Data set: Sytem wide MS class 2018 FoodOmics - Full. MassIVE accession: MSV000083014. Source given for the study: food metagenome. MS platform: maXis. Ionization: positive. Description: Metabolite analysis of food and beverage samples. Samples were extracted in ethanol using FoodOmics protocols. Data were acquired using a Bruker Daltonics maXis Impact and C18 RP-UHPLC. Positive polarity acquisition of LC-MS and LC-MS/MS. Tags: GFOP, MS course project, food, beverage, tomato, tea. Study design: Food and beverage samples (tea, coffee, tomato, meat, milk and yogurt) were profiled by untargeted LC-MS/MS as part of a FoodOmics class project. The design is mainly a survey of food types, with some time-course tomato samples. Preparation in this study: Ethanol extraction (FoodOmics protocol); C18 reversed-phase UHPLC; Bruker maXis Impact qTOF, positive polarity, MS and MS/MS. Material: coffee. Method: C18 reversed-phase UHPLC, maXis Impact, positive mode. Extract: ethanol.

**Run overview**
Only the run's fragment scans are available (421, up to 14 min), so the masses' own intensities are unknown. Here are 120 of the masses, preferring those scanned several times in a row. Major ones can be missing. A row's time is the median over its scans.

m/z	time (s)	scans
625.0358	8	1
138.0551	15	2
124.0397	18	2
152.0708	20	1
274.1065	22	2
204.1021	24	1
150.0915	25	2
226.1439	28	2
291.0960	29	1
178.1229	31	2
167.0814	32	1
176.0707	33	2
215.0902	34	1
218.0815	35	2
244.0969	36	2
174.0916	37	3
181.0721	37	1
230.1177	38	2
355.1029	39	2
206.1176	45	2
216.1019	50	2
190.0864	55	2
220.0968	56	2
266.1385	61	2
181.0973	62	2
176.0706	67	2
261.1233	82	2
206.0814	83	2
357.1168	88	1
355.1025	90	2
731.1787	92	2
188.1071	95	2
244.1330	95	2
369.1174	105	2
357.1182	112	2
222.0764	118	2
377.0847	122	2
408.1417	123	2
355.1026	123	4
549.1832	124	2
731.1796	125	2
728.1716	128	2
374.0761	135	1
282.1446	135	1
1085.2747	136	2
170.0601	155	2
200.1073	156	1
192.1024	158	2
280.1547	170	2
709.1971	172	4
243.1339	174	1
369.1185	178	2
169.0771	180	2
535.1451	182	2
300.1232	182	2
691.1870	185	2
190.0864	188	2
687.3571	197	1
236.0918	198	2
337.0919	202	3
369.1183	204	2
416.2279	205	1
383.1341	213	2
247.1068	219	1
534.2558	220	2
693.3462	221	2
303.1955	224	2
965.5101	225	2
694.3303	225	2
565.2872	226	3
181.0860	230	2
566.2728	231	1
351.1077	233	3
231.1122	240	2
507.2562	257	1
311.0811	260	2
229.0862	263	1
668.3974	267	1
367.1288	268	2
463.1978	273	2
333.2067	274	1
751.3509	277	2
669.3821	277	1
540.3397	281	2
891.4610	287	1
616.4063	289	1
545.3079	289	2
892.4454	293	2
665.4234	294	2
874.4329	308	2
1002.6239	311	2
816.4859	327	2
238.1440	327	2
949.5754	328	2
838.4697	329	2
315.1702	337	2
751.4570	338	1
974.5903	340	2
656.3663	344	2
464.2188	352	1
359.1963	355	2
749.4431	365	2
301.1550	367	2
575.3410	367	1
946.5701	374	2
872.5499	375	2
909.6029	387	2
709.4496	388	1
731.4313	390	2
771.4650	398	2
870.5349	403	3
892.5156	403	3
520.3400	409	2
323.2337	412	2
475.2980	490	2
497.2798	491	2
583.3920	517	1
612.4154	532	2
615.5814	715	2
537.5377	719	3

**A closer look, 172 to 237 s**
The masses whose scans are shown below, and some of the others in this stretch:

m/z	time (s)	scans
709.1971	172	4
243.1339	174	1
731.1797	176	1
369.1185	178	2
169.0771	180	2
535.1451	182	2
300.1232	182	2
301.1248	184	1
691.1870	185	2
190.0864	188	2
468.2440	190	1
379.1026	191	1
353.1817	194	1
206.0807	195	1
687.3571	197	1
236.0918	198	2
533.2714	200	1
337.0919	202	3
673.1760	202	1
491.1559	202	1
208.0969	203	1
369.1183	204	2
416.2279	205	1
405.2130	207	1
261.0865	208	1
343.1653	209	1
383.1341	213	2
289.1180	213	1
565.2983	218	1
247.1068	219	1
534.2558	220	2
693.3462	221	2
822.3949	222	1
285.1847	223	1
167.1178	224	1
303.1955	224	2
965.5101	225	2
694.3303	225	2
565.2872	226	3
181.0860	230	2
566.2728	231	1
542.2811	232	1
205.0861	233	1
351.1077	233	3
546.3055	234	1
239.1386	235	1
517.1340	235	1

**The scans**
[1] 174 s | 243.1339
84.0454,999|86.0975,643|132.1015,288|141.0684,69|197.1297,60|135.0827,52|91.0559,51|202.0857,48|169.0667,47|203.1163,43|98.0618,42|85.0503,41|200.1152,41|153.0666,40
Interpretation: Tentative composition C11H19N2O4+. This spectrum alone may not be enough to confirm it.
Fragment ions:
m/z 84.0454 C4H6NO+ (C7H13NO3 lost)
m/z 132.1015 C6H14NO2+ (C5H5NO2 lost)

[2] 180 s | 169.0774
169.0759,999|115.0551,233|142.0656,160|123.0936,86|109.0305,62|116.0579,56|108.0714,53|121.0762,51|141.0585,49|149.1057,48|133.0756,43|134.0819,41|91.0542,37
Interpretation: Ion C11H9N2+, likely [M+H]+ of C11H8N2; structure open.

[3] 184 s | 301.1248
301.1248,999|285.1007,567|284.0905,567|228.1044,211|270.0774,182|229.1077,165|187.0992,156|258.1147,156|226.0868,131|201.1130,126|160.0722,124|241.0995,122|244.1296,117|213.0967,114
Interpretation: No formula scored well. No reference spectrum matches.

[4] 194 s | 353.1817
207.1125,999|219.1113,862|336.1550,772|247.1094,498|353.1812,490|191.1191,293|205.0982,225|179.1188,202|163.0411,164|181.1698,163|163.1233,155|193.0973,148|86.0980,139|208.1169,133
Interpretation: Mass differences fit NH3 to 336.1550. Fragments with one fitting formula: 163.1233 C10H15N2+. No formula scored well. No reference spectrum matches.

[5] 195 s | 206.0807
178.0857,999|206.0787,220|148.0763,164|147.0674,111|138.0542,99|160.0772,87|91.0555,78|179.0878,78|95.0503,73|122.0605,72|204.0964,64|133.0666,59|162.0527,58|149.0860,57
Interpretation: Tentative composition C11H12NO3+. This spectrum alone may not be enough to confirm it.
Fragment ions:
m/z 122.0605 C7H8NO+ (C4H4O2 lost)
m/z 138.0542 C7H8NO2+ (C4H4O lost)
m/z 147.0674 C9H9NO+•
m/z 148.0763 C9H10NO+ (C2H2O2 lost)
m/z 178.0857 C10H12NO2+ (CO lost)

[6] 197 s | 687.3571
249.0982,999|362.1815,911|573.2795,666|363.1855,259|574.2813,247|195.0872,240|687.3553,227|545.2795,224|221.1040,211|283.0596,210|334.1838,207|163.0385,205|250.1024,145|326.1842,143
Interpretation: Ion C31H47N10O8+, likely [M+H]+ of C31H46N10O8; structure open. Likely class: Polypeptides.
Fragment ions:
m/z 163.0385 C9H7O3+
m/z 221.1040 C10H13N4O2+
m/z 249.0982 C11H13N4O3+
m/z 283.0596 C16H11O5+
m/z 326.1842 C15H20N9+
m/z 334.1838 C11H24N7O5+
m/z 545.2795 C20H37N10O8+ (C11H10 lost)
m/z 573.2795 C26H37N8O7+ (C5H10N2O lost)
m/z 687.3553 precursor

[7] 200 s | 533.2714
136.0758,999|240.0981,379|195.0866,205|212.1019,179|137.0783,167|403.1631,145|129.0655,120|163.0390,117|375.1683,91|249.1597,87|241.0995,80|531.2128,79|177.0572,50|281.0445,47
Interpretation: Tentative composition C25H37N6O7+.
Fragment ions:
m/z 129.0655 C5H9N2O2+
m/z 136.0758 C8H10NO+
m/z 163.0390 C9H7O3+
m/z 195.0866 C7H15O6+
m/z 212.1019 C7H12N6O2+•
m/z 240.0981 C10H14N3O4+
m/z 249.1597 C14H21N2O2+
m/z 281.0445 C16H9O5+

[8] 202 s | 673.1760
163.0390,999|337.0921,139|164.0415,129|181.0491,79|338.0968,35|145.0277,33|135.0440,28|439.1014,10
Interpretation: Composition C32H33O16+; not identified further.
Fragment ions:
m/z 163.0390 C9H7O3+
m/z 181.0491 C9H9O4+
m/z 337.0921 C16H17O8+

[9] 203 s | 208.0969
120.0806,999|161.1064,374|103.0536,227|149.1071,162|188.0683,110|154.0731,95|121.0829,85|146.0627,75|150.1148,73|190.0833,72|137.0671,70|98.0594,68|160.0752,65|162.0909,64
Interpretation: Likely N-acetylphenylalanine, CC(=O)NC(Cc1ccccc1)C(=O)O (C11H13NO3, [M+H]+). Likely class: Carboxylic acids and derivatives.
Fragment ions:
m/z 98.0594 C5H8NO+ (C6H6O2 lost)
m/z 103.0536 C8H7+ (C3H7NO3 lost)
m/z 120.0806 C8H10N+ phenylalanine immonium
m/z 160.0752 C10H10NO+ (CH4O2 lost)
m/z 162.0909 C10H12NO+ (CH2O2 lost)
Structure candidates for C11H13NO3 [M+H]+, most likely first:
0.71 N-acetylphenylalanine, CC(=O)NC(Cc1ccccc1)C(=O)O
0.29 not listed

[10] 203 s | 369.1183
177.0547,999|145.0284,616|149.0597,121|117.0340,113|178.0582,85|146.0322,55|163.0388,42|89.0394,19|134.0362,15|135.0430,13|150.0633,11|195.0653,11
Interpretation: [M+H]+ of C17H20O9; best candidate, uncertain: 3-O-Feruloylquinic acid, COc1cc(C=CC(=O)OC2CC(O)(C(=O)O)CC(O)C2O)ccc1O. Likely class: Organooxygen compounds.
Fragment ions:
m/z 117.0340 C8H5O+
m/z 145.0284 C9H5O2+
m/z 149.0597 C9H9O2+
m/z 163.0388 C9H7O3+
m/z 177.0547 C10H9O3+ (C7H12O6 lost)
Structure candidates for C17H20O9 [M+H]+, most likely first:
0.53 3-O-Feruloylquinic acid, COc1cc(C=CC(=O)OC2CC(O)(C(=O)O)CC(O)C2O)ccc1O
0.08 COc1ccc(C=CC(=O)OC2CC(O)(C(=O)O)CC(O)C2O)cc1O
0.04 4-Feruloylquinic acid, COc1cc(C=CC(=O)OC2C(O)CC(O)(C(=O)O)CC2O)ccc1O
0.35 not listed

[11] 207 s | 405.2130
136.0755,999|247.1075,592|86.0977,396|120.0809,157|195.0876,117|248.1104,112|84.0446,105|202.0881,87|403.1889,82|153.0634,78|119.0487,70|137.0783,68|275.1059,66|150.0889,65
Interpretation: Ion C20H29N4O5+, likely [M+H]+ of C20H28N4O5; structure open.
Fragment ions:
m/z 84.0446 C4H6NO+
m/z 119.0487 C8H7O+
m/z 120.0809 C8H10N+
m/z 136.0755 C8H10NO+
m/z 195.0876 C8H11N4O2+
m/z 247.1075 C13H15N2O3+ (C7H14N2O2 lost)

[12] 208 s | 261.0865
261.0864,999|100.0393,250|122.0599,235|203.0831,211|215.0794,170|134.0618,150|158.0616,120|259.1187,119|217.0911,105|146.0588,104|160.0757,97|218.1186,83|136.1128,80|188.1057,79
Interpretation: Fragments with one fitting formula: 122.0599 C7H8NO+, 100.0393 C4H6NO2+. No formula scored well. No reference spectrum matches.

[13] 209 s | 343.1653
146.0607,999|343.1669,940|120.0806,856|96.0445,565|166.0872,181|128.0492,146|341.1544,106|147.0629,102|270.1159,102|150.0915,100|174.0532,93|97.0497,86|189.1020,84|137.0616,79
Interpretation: Ion C19H23N2O4+, likely [M+H]+ of C19H22N2O4; structure open.
Fragment ions:
m/z 96.0445 C5H6NO+
m/z 120.0806 C8H10N+
m/z 128.0492 C9H6N+
m/z 146.0607 C9H8NO+ (C10H15NO3 lost)
m/z 150.0915 C9H12NO+ (C10H11NO3 lost)
m/z 166.0872 C9H12NO2+ (C10H11NO2 lost)
m/z 189.1020 C11H13N2O+ (C8H10O3 lost)
m/z 270.1159 C19H14N2+•
m/z 343.1669 precursor

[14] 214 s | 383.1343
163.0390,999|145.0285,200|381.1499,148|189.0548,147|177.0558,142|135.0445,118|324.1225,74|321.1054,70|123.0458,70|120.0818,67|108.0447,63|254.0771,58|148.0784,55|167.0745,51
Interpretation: Tentative composition C18H23O9+.
Fragment ions:
m/z 135.0445 C8H7O2+
m/z 145.0285 C9H5O2+
m/z 163.0390 C9H7O3+
m/z 177.0558 C10H9O3+
m/z 189.0548 C11H9O3+ (C7H14O6 lost)
Structure candidates for C18H22O9 [M+H]+, most likely first:
0.30 Ethyl chlorogenate, CCOC(=O)C1(O)CC(O)C(O)C(OC(=O)C=Cc2ccc(O)c(O)c2)C1
0.04 CCOC(=O)OC1(OC(=O)C=Cc2ccc(O)c(O)c2)CCC(O)(O)CC1
0.66 not listed

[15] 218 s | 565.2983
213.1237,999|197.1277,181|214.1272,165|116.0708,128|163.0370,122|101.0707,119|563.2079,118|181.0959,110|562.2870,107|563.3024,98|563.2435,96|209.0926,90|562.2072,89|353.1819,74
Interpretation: Ion C26H41N6O8+, likely [M+H]+ of C26H40N6O8; structure open.
Fragment ions:
m/z 101.0707 C4H9N2O+
m/z 116.0708 C5H10NO2+
m/z 181.0959 C7H11N5O+•
m/z 209.0926 C10H13N2O3+
m/z 213.1237 C10H17N2O3+
m/z 353.1819 C16H25N4O5+
Structure candidates for C26H40N6O8 [M+H]+, most likely first:
0.06 CCC(C)C(NC(=O)C1CCC(=O)N1)C(=O)NC(CCC(N)=O)C(=O)N1CCCC1C(=O)N1CCCC1C(=O)O (in silico)
0.04 CC(C)CC(NC(=O)C1CCC(=O)N1)C(=O)NC(CCC(N)=O)C(=O)N1CCCC1C(=O)N1CCCC1C(=O)O (in silico)
0.90 not listed

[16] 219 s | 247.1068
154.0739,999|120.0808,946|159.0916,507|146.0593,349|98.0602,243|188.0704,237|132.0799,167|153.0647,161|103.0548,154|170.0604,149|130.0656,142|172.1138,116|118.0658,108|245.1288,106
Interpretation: C13H14N2O3, seen as [M+H]+; assigned to N-Acetyltryptophan, CC(=O)NC(Cc1c[nH]c2ccccc12)C(=O)O. Likely class: Carboxylic acids and derivatives.
Fragment ions:
m/z 98.0602 C5H8NO+ (C8H7NO2 lost)
m/z 103.0548 C8H7+ (C5H8N2O3 lost)
m/z 118.0658 C8H8N+ (C5H7NO3 lost)
m/z 120.0808 C8H10N+ (C5H5NO3 lost)
m/z 130.0656 C9H8N+ indolylmethyl (quinolinium)
m/z 132.0799 C9H10N+ (C4H5NO3 lost)
m/z 146.0593 C9H8NO+ (C4H7NO2 lost)
m/z 154.0739 C7H10N2O2+•
m/z 159.0916 C10H11N2+ tryptophan immonium
m/z 170.0604 C11H8NO+ (C2H7NO2 lost)
m/z 188.0704 C11H10NO2+ (C2H5NO lost)
Structure candidates for C13H14N2O3 [M+H]+, most likely first:
0.95 N-Acetyltryptophan, CC(=O)NC(Cc1c[nH]c2ccccc12)C(=O)O
0.05 not listed

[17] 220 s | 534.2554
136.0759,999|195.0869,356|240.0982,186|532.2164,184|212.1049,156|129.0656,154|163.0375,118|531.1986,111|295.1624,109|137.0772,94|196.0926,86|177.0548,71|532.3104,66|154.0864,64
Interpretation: Ion C25H36N5O8+, likely [M+H]+ of C25H35N5O8; structure open. Likely class: Polypeptides.
Fragment ions:
m/z 129.0656 C5H9N2O2+
m/z 136.0759 C8H10NO+
m/z 154.0864 C8H12NO2+
m/z 163.0375 C7H5N3O2+•
m/z 177.0548 C10H9O3+
m/z 240.0982 C10H14N3O4+
Structure candidates for C25H35N5O8 [M+H]+, most likely first:
0.11 CC(C)CC(NC(=O)C(Cc1ccc(O)cc1)NC(=O)C(CCC(N)=O)NC(=O)C1CCC(=O)N1)C(=O)O (in silico)
0.06 CCC(C)C(NC(=O)C(Cc1ccc(O)cc1)NC(=O)C(CCC(N)=O)NC(=O)C1CCC(=O)N1)C(=O)O (in silico)
0.83 not listed

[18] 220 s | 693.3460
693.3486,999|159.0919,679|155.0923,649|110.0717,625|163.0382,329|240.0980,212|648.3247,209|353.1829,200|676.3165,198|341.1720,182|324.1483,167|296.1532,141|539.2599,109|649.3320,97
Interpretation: Ion C33H45N10O7+, likely [M+H]+ of C33H44N10O7; structure open. Likely class: Polypeptides.
Fragment ions:
m/z 110.0717 C5H8N3+
m/z 155.0923 C6H11N4O+
m/z 159.0919 C10H11N2+
m/z 240.0980 C10H14N3O4+
m/z 296.1532 C18H20N2O2+•
m/z 324.1483 C19H20N2O3+•
m/z 648.3247 C32H42N9O6+ (CH3NO lost)
m/z 649.3320 C32H43N9O6+•
m/z 693.3486 precursor

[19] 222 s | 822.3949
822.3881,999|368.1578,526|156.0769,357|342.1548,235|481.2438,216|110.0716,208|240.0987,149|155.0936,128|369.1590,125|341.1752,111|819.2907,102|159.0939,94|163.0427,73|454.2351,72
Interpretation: Fragments with one fitting formula: 156.0769 C6H10N3O2+, 110.0716 C5H8N3+. Commonly read as 110.0716 (histidine immonium), though other structures fit. No formula scored well. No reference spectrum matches.

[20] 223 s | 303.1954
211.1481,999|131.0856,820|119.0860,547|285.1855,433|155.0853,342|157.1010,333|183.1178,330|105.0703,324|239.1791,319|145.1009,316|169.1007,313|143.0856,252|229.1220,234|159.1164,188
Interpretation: Composition C19H27O3+; not identified further.
Fragment ions:
m/z 105.0703 C8H9+ (C11H18O3 lost)
m/z 119.0860 C9H11+ (C10H16O3 lost)
m/z 131.0856 C10H11+ (C9H16O3 lost)
m/z 143.0856 C11H11+ (C8H16O3 lost)
m/z 145.1009 C11H13+ (C8H14O3 lost)
m/z 155.0853 C12H11+ (C7H16O3 lost)
m/z 157.1010 C12H13+ (C7H14O3 lost)
m/z 159.1164 C12H15+ (C7H12O3 lost)
m/z 169.1007 C13H13+ (C6H14O3 lost)
m/z 183.1178 C14H15+ (C5H12O3 lost)
m/z 211.1481 C16H19+ (C3H8O3 lost)
m/z 229.1220 C15H17O2+ (C4H10O lost)
m/z 239.1791 C18H23+ (CH2O2 + H2O lost)
m/z 285.1855 C19H25O2+ (H2O lost)

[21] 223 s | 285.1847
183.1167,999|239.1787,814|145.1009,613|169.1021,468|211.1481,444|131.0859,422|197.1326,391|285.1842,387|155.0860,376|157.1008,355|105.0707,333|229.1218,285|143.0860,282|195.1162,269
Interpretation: Composition C19H25O2+; not identified further.
Fragment ions:
m/z 105.0707 C8H9+ (C11H16O2 lost)
m/z 131.0859 C10H11+ (C9H14O2 lost)
m/z 143.0860 C11H11+ (C8H14O2 lost)
m/z 145.1009 C11H13+ (C8H12O2 lost)
m/z 155.0860 C12H11+ (C7H14O2 lost)
m/z 157.1008 C12H13+ (C7H12O2 lost)
m/z 169.1021 C13H13+ (C6H12O2 lost)
m/z 183.1167 C14H15+ (C5H10O2 lost)
m/z 195.1162 C15H15+ (C4H10O2 lost)
m/z 197.1326 C15H17+ (C4H8O2 lost)
m/z 211.1481 C16H19+ (C3H6O2 lost)
m/z 229.1218 C15H17O2+ (C4H8 lost)
m/z 239.1787 C18H23+ (CH2O2 lost)
m/z 285.1842 precursor

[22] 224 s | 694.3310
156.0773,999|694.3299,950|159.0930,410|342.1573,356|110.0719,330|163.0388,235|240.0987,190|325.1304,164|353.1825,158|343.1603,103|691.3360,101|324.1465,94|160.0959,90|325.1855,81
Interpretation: Ion C33H44N9O8+, likely [M+H]+ of C33H43N9O8; structure open. Likely class: Polypeptides.
Fragment ions:
m/z 110.0719 C5H8N3+
m/z 156.0773 C6H10N3O2+
m/z 163.0388 C9H7O3+
m/z 324.1465 C17H18N5O2+
m/z 325.1304 C17H17N4O3+
m/z 325.1855 C14H29O8+
m/z 342.1573 C17H20N5O3+
m/z 694.3299 precursor
Structure candidates for C33H43N9O8 [M+H]+, most likely first:
0.11 CCC(C)C(NC(=O)C(CCC(N)=O)NC(=O)C1CCC(=O)N1)C(=O)NC(Cc1c[nH]c2ccccc12)C(=O)NC(Cc1cnc[nH]1)C(=O)O (in silico)
0.04 CC(C)CC(NC(=O)C(CCC(N)=O)NC(=O)C1CCC(=O)N1)C(=O)NC(Cc1c[nH]c2ccccc12)C(=O)NC(Cc1cnc[nH]1)C(=O)O (in silico)
0.85 not listed

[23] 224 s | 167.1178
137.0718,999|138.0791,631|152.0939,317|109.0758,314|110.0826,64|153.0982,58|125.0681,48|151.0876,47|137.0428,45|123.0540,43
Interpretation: Ion C9H15N2O+, likely [M+H]+ of C9H14N2O; structure open. Likely class: Diazines.
Fragment ions:
m/z 109.0758 C6H9N2+ (C3H6O lost)
m/z 137.0718 C7H9N2O+ (C2H6 lost)
m/z 138.0791 C7H10N2O+•
m/z 151.0876 C8H11N2O+ (CH4 lost)
m/z 152.0939 C8H12N2O+•
Structure candidates for C9H14N2O [M+H]+, most likely first:
0.49 CCC(C)c1nccnc1OC
0.51 not listed

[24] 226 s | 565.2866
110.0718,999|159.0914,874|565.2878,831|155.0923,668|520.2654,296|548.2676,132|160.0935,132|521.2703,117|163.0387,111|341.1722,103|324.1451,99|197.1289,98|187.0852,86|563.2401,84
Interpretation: Ion C28H37N8O5+, likely [M+H]+ of C28H36N8O5; structure open. Likely class: Polypeptides.
Fragment ions:
m/z 110.0718 C5H8N3+
m/z 155.0923 C6H11N4O+
m/z 159.0914 C10H11N2+
m/z 163.0387 C9H7O3+
m/z 197.1289 C10H17N2O2+
m/z 324.1451 C17H18N5O2+
m/z 341.1722 C17H21N6O2+
m/z 520.2654 C27H34N7O4+ (CH3NO lost)
m/z 565.2878 precursor
Structure candidates for C28H36N8O5 [M+H]+, most likely first:
0.12 CC(C)CC(NC(=O)C1CCC(=O)N1)C(=O)NC(Cc1c[nH]c2ccccc12)C(=O)NC(Cc1cnc[nH]1)C(N)=O (in silico)
0.06 CCC(C)C(NC(=O)C1CCC(=O)N1)C(=O)NC(Cc1c[nH]c2ccccc12)C(=O)NC(Cc1cnc[nH]1)C(N)=O (in silico)
0.82 not listed

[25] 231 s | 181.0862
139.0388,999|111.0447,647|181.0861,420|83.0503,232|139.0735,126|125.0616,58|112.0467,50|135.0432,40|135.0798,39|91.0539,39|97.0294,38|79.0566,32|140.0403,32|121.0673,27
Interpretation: Mass differences fit C3H6 to 139.0388. Candidate ion formulas, none certain: C10H13O3+ 0.91. Top candidate: [M+H]+ of C10H12O3. Assuming C10H13O3+: fragment formulas: 139.0388 C7H7O3+, 111.0447 C6H7O2+. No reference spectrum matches.

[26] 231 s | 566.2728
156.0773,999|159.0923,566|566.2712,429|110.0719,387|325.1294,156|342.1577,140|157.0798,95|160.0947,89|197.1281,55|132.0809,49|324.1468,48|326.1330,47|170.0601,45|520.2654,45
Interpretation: Ion C28H36N7O6+, likely [M+H]+ of C28H35N7O6; structure open. Likely class: Polypeptides.
Fragment ions:
m/z 110.0719 C5H8N3+
m/z 132.0809 C9H10N+
m/z 156.0773 C6H10N3O2+
m/z 159.0923 C10H11N2+
m/z 170.0601 C11H8NO+
m/z 197.1281 C10H17N2O2+
m/z 325.1294 C17H17N4O3+
m/z 342.1577 C19H22N2O4+•
m/z 520.2654 C27H34N7O4+ (CH2O2 lost)
m/z 566.2712 precursor
Structure candidates for C28H35N7O6 [M+H]+, most likely first:
0.16 CCC(C)C(NC(=O)C1CCC(=O)N1)C(=O)NC(Cc1c[nH]c2ccccc12)C(=O)NC(Cc1cnc[nH]1)C(=O)O (in silico)
0.06 CC(C)CC(NC(=O)C1CCC(=O)N1)C(=O)NC(Cc1c[nH]c2ccccc12)C(=O)NC(Cc1cnc[nH]1)C(=O)O (in silico)
0.78 not listed

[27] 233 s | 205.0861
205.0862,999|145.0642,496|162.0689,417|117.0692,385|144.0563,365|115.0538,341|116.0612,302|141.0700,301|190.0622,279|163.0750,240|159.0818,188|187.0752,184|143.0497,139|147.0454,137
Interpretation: Composition C12H13O3+; not identified further.
Fragment ions:
m/z 115.0538 C9H7+ (C3H6O3 lost)
m/z 116.0612 C9H8+•
m/z 117.0692 C9H9+ (C3H4O3 lost)
m/z 141.0700 C11H9+ (CH2O2 + H2O lost)
m/z 143.0497 C10H7O+ (C2H6O2 lost)
m/z 144.0563 C10H8O+•
m/z 145.0642 C10H9O+ (C2H4O2 lost)
m/z 163.0750 C10H11O2+ (C2H2O lost)
m/z 187.0752 C12H11O2+ (H2O lost)
m/z 190.0622 C11H10O3+•
m/z 205.0862 precursor

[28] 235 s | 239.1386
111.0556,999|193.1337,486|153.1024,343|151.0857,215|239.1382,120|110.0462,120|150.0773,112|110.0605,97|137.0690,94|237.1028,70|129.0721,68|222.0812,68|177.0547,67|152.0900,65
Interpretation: Mass differences fit CH2O2 to 193.1337. Fragments with one fitting formula: 153.1024 C8H13N2O+, 111.0556 C5H7N2O+, 110.0605 C6H8NO+. Candidate ion formulas, none certain: C12H19N2O3+ 0.39. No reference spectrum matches.

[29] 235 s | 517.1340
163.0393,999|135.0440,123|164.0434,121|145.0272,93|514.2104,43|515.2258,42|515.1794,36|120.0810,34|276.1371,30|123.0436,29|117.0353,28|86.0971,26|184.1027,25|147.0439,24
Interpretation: Likely Isochlorogenic acid A, O=C(C=Cc1ccc(O)c(O)c1)OC1CC(O)(C(=O)O)CC(OC(=O)C=Cc2ccc(O)c(O)c2)C1O or a close isomer (C25H24O12, [M+H]+). Likely class: Organooxygen compounds. A better scan would help confirm this.
Fragment ions:
m/z 135.0440 C8H7O2+
m/z 163.0393 C9H7O3+
Structure candidates for C25H24O12 [M+H]+, most likely first:
0.38 Isochlorogenic acid A, O=C(C=Cc1ccc(O)c(O)c1)OC1CC(O)(C(=O)O)CC(OC(=O)C=Cc2ccc(O)c(O)c2)C1O
0.15 3,4-di-O-caffeoylquinic acid, O=C(C=Cc1ccc(O)c(O)c1)OC1CC(O)(C(=O)O)CC(O)C1OC(=O)C=Cc1ccc(O)c(O)c1
0.12 Cynarin, O=C(C=Cc1ccc(O)c(O)c1)OC1CC(OC(=O)C=Cc2ccc(O)c(O)c2)(C(=O)O)CC(O)C1O
0.05 1,4-Dicaffeoylquinic acid, O=C(C=Cc1ccc(O)c(O)c1)OC1C(O)CC(OC(=O)C=Cc2ccc(O)c(O)c2)(C(=O)O)CC1O
0.30 not listed

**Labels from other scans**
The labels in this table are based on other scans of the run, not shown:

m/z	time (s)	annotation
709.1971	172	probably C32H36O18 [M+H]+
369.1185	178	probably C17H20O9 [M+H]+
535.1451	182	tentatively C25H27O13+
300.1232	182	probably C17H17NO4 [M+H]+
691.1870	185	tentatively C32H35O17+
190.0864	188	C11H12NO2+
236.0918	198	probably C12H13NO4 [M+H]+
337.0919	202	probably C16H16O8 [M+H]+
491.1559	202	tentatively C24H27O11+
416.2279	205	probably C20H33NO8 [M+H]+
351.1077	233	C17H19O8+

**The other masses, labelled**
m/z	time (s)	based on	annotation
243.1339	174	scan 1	tentatively C11H19N2O4+
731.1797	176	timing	probably [M+Na]+ of the molecule that gives 709.1971 (C32H36O18)
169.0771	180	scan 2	probably C11H8N2 [M+H]+
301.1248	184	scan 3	no label
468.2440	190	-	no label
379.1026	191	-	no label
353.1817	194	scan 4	no label
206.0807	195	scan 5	tentatively C11H12NO3+
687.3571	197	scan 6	probably C31H46N10O8 [M+H]+
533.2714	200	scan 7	tentatively C25H37N6O7+
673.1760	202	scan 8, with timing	probably [2M+H]+ of the molecule that gives 337.0919 (C16H16O8)
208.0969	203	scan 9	likely N-acetylphenylalanine, C11H13NO3 [M+H]+
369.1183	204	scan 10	tentatively 3-O-Feruloylquinic acid, C17H20O9 [M+H]+
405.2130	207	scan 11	probably C20H28N4O5 [M+H]+
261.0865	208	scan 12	no label
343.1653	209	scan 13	probably C19H22N2O4 [M+H]+
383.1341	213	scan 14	tentatively C18H23O9+
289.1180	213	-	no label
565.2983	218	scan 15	probably C26H40N6O8 [M+H]+
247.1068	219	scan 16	N-Acetyltryptophan, C13H14N2O3 [M+H]+
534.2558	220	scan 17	probably C25H35N5O8 [M+H]+
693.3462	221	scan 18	probably C33H44N10O7 [M+H]+
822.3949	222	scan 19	no label
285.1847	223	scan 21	C19H25O2+
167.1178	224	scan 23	probably C9H14N2O [M+H]+
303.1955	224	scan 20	C19H27O3+
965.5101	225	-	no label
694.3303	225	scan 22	probably C33H43N9O8 [M+H]+
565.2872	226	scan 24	probably C28H36N8O5 [M+H]+
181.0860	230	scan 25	no label
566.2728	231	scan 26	probably C28H35N7O6 [M+H]+
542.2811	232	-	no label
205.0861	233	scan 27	C12H13O3+
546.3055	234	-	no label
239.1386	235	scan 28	no label
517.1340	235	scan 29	likely Isochlorogenic acid A or an isomer, C25H24O12 [M+H]+

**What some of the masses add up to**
- At 172 s, 2 masses probably come from one molecule, C32H36O18: 709.1971 [M+H]+ and 731.1797 [M+Na]+.
- At 202 s, 2 masses probably come from one molecule, C16H16O8: 337.0919 [M+H]+ and 673.1760 [2M+H]+.